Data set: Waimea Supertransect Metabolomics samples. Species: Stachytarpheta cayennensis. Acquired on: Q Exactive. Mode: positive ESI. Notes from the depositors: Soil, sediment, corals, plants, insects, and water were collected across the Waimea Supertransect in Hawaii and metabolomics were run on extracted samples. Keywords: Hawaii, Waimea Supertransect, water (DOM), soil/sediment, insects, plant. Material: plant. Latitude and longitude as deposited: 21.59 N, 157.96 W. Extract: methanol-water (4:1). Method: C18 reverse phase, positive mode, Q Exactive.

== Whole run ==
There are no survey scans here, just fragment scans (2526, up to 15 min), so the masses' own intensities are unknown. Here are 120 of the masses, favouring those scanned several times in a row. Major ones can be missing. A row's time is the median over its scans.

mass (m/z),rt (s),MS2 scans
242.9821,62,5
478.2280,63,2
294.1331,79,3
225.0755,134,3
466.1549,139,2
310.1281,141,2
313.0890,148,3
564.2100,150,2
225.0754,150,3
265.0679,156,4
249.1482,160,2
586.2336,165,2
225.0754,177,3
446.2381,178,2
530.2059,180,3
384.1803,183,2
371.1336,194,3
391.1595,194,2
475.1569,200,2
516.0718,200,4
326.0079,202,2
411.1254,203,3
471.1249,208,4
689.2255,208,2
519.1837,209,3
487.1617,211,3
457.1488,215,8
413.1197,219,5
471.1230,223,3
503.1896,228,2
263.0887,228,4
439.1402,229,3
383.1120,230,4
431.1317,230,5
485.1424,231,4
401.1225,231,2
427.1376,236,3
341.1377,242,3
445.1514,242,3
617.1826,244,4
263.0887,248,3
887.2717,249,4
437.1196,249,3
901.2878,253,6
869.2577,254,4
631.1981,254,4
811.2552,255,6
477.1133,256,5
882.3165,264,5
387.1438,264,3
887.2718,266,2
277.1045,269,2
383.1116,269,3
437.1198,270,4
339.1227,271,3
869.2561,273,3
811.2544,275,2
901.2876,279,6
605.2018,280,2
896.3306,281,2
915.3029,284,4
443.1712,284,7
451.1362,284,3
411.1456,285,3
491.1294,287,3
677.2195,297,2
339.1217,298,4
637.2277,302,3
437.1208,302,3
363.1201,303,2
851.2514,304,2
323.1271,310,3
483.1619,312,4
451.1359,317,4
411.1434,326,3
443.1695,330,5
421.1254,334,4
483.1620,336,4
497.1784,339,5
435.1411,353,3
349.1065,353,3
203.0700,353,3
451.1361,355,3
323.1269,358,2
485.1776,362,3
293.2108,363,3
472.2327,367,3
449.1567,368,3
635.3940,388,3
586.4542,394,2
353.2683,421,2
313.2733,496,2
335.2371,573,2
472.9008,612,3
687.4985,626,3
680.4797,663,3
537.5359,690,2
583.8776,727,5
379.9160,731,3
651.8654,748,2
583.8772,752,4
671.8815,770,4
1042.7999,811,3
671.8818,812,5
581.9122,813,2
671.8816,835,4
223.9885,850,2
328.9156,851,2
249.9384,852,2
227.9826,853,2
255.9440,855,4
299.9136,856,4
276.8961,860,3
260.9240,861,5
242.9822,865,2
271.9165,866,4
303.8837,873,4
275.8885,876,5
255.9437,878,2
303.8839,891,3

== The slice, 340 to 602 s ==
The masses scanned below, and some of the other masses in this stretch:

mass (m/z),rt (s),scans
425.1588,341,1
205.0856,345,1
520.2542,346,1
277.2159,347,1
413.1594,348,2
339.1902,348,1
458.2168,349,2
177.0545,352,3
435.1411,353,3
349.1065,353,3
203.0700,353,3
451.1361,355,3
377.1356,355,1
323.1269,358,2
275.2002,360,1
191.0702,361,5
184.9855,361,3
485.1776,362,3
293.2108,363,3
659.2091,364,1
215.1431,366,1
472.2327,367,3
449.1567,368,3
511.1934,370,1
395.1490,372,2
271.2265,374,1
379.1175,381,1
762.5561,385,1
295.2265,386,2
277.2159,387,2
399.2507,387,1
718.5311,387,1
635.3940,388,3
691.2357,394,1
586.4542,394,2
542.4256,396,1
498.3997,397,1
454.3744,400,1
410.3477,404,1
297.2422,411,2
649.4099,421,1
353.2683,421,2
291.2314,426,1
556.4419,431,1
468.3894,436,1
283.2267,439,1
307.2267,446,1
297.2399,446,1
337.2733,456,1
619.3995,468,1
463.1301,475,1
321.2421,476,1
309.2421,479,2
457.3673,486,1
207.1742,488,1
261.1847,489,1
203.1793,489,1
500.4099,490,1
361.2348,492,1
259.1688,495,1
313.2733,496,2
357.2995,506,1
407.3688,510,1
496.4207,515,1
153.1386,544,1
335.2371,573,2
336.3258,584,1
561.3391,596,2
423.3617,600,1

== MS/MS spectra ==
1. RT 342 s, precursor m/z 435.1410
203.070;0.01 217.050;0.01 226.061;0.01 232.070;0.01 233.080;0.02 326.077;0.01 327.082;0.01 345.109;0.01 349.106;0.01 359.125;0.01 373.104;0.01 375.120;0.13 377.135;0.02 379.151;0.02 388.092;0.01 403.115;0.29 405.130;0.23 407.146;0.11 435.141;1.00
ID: C23H24NaO7+; most likely C23H24O7 as [M+Na]+. No structure assigned.

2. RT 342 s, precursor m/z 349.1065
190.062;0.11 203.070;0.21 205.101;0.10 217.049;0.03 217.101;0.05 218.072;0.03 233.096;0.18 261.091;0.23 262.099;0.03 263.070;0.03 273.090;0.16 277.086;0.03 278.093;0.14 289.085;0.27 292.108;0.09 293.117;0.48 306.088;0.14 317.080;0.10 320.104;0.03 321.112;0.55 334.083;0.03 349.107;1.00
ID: C21H17O5+; most likely C21H16O5 as [M+H]+. No structure assigned.

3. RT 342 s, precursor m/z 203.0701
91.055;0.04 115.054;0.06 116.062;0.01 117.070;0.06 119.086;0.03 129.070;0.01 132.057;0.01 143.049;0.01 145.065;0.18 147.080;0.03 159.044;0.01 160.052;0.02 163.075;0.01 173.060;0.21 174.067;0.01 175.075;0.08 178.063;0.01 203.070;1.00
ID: Ion formula C12H11O3+; adduct and structure open.

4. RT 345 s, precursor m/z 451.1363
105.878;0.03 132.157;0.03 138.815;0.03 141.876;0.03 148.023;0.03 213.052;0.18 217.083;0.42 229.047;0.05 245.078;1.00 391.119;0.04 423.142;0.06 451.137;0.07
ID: C23H24NaO8+; most likely C23H24O8 as [M+Na]+. No structure assigned.

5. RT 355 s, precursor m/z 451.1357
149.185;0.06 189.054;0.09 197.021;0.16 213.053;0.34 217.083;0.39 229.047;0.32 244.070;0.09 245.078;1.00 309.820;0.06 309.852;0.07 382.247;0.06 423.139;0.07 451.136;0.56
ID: C23H24NaO8+; most likely C23H24O8 as [M+Na]+. No structure assigned.

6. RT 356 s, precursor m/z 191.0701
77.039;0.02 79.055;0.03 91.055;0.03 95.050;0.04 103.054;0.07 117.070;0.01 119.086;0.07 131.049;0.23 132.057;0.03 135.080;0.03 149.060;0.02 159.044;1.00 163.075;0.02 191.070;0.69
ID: Peaks explained: 159.044 C10H7O2+, 131.049 C9H7O+, 119.086 C9H11+, 103.054 C8H7+. Level 3: related to the [M+H-H2O]+ ion of Sinapyl alcohol, COc1cc(C=CCO)cc(OC)c1O, with -H2 (-2.0157 Da). 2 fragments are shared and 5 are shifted. That gives C11H11O3+. Treat the relationship as a lead only.

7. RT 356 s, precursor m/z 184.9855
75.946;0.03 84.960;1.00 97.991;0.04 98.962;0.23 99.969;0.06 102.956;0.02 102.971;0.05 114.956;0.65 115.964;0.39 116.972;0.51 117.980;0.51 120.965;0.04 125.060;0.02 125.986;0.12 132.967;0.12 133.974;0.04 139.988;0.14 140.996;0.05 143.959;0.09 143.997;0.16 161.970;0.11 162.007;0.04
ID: Likely inorganic or metal-containing ion.

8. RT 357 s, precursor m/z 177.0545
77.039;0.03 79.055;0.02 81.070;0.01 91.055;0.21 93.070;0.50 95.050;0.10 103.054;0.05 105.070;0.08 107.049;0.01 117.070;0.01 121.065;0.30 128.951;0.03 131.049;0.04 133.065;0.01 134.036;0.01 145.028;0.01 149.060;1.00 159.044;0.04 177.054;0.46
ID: Assigned product ions: 149.060 C9H9O2+, 121.065 C8H9O+, 93.070 C7H9+, 91.055 C7H7+. Ion formula C10H9O3+; adduct and structure open. Likely class: Benzofurans.

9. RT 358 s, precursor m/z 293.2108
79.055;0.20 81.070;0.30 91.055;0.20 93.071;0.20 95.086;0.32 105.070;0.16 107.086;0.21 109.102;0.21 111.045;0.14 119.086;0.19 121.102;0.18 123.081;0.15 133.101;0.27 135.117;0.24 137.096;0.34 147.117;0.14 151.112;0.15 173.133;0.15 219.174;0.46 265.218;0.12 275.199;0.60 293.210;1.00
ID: Ion formula C18H29O3+; adduct and structure open.

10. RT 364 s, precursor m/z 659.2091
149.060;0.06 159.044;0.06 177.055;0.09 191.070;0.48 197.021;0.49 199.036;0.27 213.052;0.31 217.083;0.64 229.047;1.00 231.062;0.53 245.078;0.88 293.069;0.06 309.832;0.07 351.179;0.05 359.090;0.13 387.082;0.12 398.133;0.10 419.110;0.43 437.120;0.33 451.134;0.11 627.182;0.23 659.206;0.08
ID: Formula candidates: C32H39N2O9S2+ 0.14. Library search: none.

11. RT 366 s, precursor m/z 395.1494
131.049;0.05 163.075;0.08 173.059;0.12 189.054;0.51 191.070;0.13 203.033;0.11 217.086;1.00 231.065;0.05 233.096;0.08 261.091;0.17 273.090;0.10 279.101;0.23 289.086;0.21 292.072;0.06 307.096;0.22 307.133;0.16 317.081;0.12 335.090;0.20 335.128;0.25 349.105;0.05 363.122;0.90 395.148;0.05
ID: Best ion formula, uncertain: C23H23O6+.

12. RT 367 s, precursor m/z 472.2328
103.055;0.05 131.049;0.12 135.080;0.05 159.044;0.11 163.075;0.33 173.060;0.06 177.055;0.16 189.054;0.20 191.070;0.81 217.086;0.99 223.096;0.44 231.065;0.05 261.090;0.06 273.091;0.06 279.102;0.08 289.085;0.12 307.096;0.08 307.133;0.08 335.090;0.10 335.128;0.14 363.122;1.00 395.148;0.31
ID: Small ions: 131.049 C9H7O+, 103.055 C8H7+. Formula: undetermined. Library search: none.

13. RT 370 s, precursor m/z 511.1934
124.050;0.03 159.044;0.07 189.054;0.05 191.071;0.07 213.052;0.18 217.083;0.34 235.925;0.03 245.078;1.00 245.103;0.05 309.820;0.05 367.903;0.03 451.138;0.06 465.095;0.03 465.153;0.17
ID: Mass differences fit C2H6O to 465.153. Formula candidates: C26H32NaO9+ 0.78. Top candidate: [M+Na]+ of C26H32O9. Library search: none.

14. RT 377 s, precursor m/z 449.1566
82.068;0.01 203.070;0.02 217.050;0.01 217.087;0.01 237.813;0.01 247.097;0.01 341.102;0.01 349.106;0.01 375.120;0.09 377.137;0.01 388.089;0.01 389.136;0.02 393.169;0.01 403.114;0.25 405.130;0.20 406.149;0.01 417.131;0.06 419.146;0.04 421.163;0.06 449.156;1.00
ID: Mass differences fit CO to 421.163, CH2O to 419.146, CH4O to 417.131, C2H6O to 403.114. C24H26NaO7+; most likely C24H26O7 as [M+Na]+. No structure assigned.

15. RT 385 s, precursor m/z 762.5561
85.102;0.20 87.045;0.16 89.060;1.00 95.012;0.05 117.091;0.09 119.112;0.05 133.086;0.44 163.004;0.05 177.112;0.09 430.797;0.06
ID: Best ion formula, uncertain: C37H80NO14+. Likely class: Organooxygen compounds.
Structure candidates for C37H76O14 [M+NH4]+, most likely first:
CCCCCCCCCCOCC(C)OCCOCCOCCOCCOCCOCCOCCOCCOCCOCCOCCOCCO (in silico) 0.12
CCCCCCCCCCCOCCOCCOCCOCCOCCOCCOCCOCCOCCOCCOCCOCCOCCO 0.03
not listed 0.85

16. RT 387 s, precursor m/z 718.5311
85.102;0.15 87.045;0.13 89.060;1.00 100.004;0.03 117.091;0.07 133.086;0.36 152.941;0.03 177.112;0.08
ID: [M+NH4]+ of C35H72O13; a weak lead is CCCCCCCCCCCOCCOCCOCCOCCOCCOCCOCCOCCOCCOCCOCCOCCO or something close to it.

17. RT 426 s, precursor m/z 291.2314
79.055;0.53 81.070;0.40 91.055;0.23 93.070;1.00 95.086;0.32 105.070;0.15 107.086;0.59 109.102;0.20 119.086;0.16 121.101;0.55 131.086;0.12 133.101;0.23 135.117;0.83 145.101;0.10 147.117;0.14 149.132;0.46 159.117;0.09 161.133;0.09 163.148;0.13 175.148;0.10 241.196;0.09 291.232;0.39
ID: Ion formula C19H31O2+; adduct and structure open. Likely class: Fatty Acyls.

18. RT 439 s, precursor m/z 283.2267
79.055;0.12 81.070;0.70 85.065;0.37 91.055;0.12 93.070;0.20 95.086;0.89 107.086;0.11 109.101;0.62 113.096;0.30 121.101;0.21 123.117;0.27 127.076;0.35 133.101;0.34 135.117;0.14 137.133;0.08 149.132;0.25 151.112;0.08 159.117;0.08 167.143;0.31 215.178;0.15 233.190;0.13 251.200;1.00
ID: Assigned ions: 251.200 C16H27O2+, 109.101 C8H13+, 95.086 C7H11+, 81.070 C6H9+. Ion formula C17H31O3+; adduct and structure open.

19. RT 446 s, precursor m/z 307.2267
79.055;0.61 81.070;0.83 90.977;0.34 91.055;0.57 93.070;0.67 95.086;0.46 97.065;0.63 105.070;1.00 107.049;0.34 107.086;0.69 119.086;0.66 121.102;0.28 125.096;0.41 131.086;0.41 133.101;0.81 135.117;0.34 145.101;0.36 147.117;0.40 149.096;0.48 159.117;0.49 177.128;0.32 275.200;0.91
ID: Ion formula C19H31O3+; adduct and structure open.

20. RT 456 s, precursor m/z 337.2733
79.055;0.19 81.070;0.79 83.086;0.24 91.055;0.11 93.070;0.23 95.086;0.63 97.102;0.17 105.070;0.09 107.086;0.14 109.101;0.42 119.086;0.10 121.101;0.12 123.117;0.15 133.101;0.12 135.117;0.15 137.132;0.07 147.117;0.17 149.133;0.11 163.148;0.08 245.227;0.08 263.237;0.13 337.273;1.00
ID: Fragment formulas: 109.101 C8H13+, 95.086 C7H11+, 93.070 C7H9+, 83.086 C6H11+, 81.070 C6H9+, 79.055 C6H7+. Ion formula C21H37O3+; adduct and structure open.

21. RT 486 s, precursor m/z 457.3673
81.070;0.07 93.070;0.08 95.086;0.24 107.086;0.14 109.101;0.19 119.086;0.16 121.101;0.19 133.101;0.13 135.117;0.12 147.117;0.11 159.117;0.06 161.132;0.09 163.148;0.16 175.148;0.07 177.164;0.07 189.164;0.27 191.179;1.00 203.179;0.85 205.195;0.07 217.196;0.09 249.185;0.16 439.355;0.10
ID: C30H49O3+; most likely C30H48O3 as [M+H]+. No structure assigned.

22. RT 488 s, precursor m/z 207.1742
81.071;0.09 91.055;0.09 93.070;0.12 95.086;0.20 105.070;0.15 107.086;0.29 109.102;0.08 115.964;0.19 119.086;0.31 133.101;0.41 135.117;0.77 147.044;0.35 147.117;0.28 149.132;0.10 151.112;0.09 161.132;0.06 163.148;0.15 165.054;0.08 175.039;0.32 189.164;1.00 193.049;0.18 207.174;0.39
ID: Ion formula C14H23O+; adduct and structure open.

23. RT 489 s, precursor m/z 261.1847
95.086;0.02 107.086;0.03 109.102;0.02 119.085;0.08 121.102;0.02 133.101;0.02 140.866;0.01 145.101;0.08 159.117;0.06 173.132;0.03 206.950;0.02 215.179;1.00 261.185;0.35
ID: Assigned ions: 215.179 C16H23+, 159.117 C12H15+, 145.101 C11H13+, 119.085 C9H11+. Ion formula C17H25O2+; adduct and structure open.

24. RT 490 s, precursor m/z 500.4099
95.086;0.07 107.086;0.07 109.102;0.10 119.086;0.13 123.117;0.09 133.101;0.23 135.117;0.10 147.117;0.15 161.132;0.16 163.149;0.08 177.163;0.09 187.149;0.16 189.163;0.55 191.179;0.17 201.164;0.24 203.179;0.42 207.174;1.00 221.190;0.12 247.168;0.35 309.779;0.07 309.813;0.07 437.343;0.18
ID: Ion formula C32H54NO3+; adduct and structure open.

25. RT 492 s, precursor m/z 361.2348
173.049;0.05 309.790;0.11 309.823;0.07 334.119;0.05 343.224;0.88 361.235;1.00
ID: Ion formula C20H34NaO4+; adduct and structure open.

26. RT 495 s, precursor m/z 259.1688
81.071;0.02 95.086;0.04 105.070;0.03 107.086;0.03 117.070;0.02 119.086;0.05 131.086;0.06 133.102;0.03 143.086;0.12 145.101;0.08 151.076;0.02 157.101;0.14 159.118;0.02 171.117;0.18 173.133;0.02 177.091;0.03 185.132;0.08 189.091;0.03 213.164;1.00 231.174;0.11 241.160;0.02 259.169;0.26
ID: Ion formula C17H23O2+; adduct and structure open.

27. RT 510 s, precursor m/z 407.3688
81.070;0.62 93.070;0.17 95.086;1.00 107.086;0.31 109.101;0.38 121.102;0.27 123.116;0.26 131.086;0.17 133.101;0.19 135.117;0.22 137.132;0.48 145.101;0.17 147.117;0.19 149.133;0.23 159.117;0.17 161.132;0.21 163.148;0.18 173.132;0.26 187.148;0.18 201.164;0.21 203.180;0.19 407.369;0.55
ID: Ion formula C30H47+; adduct and structure open.

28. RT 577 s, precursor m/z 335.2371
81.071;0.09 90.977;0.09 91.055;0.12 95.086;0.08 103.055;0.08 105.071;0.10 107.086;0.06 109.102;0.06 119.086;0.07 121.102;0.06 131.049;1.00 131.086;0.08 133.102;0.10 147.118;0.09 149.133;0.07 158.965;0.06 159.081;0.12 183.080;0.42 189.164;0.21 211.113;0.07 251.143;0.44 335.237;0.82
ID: Assigned product ions: 251.143 C18H19O+, 183.080 C13H11O+, 131.049 C9H7O+. Formula only (level 4): ion C24H31O+; adduct uncertain.

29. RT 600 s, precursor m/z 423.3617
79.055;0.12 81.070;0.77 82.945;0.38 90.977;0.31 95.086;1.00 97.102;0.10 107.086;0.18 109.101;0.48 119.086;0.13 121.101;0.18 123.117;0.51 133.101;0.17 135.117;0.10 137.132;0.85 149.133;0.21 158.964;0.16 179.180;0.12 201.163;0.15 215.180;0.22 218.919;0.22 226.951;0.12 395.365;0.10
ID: Peaks explained: 215.180 C16H23+, 137.132 C10H17+, 123.117 C9H15+, 109.101 C8H13+, 95.086 C7H11+, 81.070 C6H9+. Best ion formula, uncertain: C30H47O+.

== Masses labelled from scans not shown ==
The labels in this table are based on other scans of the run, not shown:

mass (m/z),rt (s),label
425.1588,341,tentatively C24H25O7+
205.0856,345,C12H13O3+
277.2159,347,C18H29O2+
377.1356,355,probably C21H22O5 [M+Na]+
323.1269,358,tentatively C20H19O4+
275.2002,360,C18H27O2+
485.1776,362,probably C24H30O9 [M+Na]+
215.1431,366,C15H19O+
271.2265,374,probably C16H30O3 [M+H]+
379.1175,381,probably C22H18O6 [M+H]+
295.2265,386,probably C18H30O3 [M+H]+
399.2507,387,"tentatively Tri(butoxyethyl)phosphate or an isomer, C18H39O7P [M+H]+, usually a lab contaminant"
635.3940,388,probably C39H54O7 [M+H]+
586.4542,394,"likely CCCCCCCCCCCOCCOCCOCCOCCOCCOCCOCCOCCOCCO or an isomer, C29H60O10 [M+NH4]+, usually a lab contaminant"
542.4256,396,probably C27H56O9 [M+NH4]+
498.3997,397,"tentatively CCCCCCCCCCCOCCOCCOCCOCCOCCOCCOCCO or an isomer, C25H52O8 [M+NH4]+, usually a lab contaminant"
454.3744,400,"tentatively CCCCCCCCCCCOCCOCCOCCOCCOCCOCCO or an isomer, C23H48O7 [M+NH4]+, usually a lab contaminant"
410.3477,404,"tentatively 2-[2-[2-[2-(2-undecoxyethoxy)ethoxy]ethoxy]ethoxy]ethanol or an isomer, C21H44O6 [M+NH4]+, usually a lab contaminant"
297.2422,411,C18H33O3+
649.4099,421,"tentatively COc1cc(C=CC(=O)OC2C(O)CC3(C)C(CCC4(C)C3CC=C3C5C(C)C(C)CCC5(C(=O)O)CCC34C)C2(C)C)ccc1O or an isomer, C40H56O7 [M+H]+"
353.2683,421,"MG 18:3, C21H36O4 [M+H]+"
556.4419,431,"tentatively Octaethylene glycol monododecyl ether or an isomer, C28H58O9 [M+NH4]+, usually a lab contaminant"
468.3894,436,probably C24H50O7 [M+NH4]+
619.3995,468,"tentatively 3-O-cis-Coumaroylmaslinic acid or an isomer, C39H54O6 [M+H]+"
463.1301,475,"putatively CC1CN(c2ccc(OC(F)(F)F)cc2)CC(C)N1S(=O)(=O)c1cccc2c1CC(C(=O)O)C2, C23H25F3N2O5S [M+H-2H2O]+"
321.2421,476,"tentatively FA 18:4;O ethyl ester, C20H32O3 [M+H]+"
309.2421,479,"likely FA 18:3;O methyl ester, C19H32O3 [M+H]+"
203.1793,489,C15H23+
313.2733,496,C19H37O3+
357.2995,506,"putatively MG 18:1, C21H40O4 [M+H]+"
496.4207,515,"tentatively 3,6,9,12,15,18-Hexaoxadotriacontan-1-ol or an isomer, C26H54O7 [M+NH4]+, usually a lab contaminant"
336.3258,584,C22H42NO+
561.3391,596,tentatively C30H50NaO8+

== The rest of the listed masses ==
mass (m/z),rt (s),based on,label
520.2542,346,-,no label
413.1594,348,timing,probably [M+H]+ of the molecule that gives 435.1411 (C23H24O7)
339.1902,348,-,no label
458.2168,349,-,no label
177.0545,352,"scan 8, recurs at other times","C10H9O3+ (perhaps background, or a peak's tail)"
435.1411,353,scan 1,probably C23H24O7 [M+Na]+
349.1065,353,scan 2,probably C21H16O5 [M+H]+
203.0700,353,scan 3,C12H11O3+
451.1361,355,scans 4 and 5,probably C23H24O8 [M+Na]+
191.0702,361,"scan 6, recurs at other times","C11H11O3+ (perhaps background, or a peak's tail)"
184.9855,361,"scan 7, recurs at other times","probably an inorganic or metal-containing ion (perhaps background, or a peak's tail)"
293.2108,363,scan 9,C18H29O3+
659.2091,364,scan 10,no label
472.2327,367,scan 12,no label
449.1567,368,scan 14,probably C24H26O7 [M+Na]+
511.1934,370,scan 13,no label
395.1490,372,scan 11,tentatively C23H23O6+
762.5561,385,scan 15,tentatively C37H80NO14+
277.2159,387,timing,probably [M+H-H2O]+ of the molecule that gives 295.2265 (C18H30O3)
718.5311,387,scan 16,"tentatively CCCCCCCCCCCOCCOCCOCCOCCOCCOCCOCCOCCOCCOCCOCCOCCO or an isomer, C35H72O13 [M+NH4]+, usually a lab contaminant"
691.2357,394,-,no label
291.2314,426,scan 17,C19H31O2+
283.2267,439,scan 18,C17H31O3+
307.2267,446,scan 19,C19H31O3+
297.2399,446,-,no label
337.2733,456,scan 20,C21H37O3+
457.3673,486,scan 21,probably C30H48O3 [M+H]+
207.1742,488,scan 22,C14H23O+
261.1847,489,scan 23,C17H25O2+
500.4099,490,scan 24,C32H54NO3+
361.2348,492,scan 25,C20H34NaO4+
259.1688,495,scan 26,C17H23O2+
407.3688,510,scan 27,C30H47+
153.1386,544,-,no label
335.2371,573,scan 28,C24H31O+
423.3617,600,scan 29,tentatively C30H47O+

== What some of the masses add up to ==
- At 353 s, 2 masses probably come from one molecule, C23H24O7: 435.1411 [M+Na]+ and 413.1594 [M+H]+.
- At 386 s, 2 masses probably come from one molecule, C18H30O3: 295.2265 [M+H]+ and 277.2159 [M+H-H2O]+.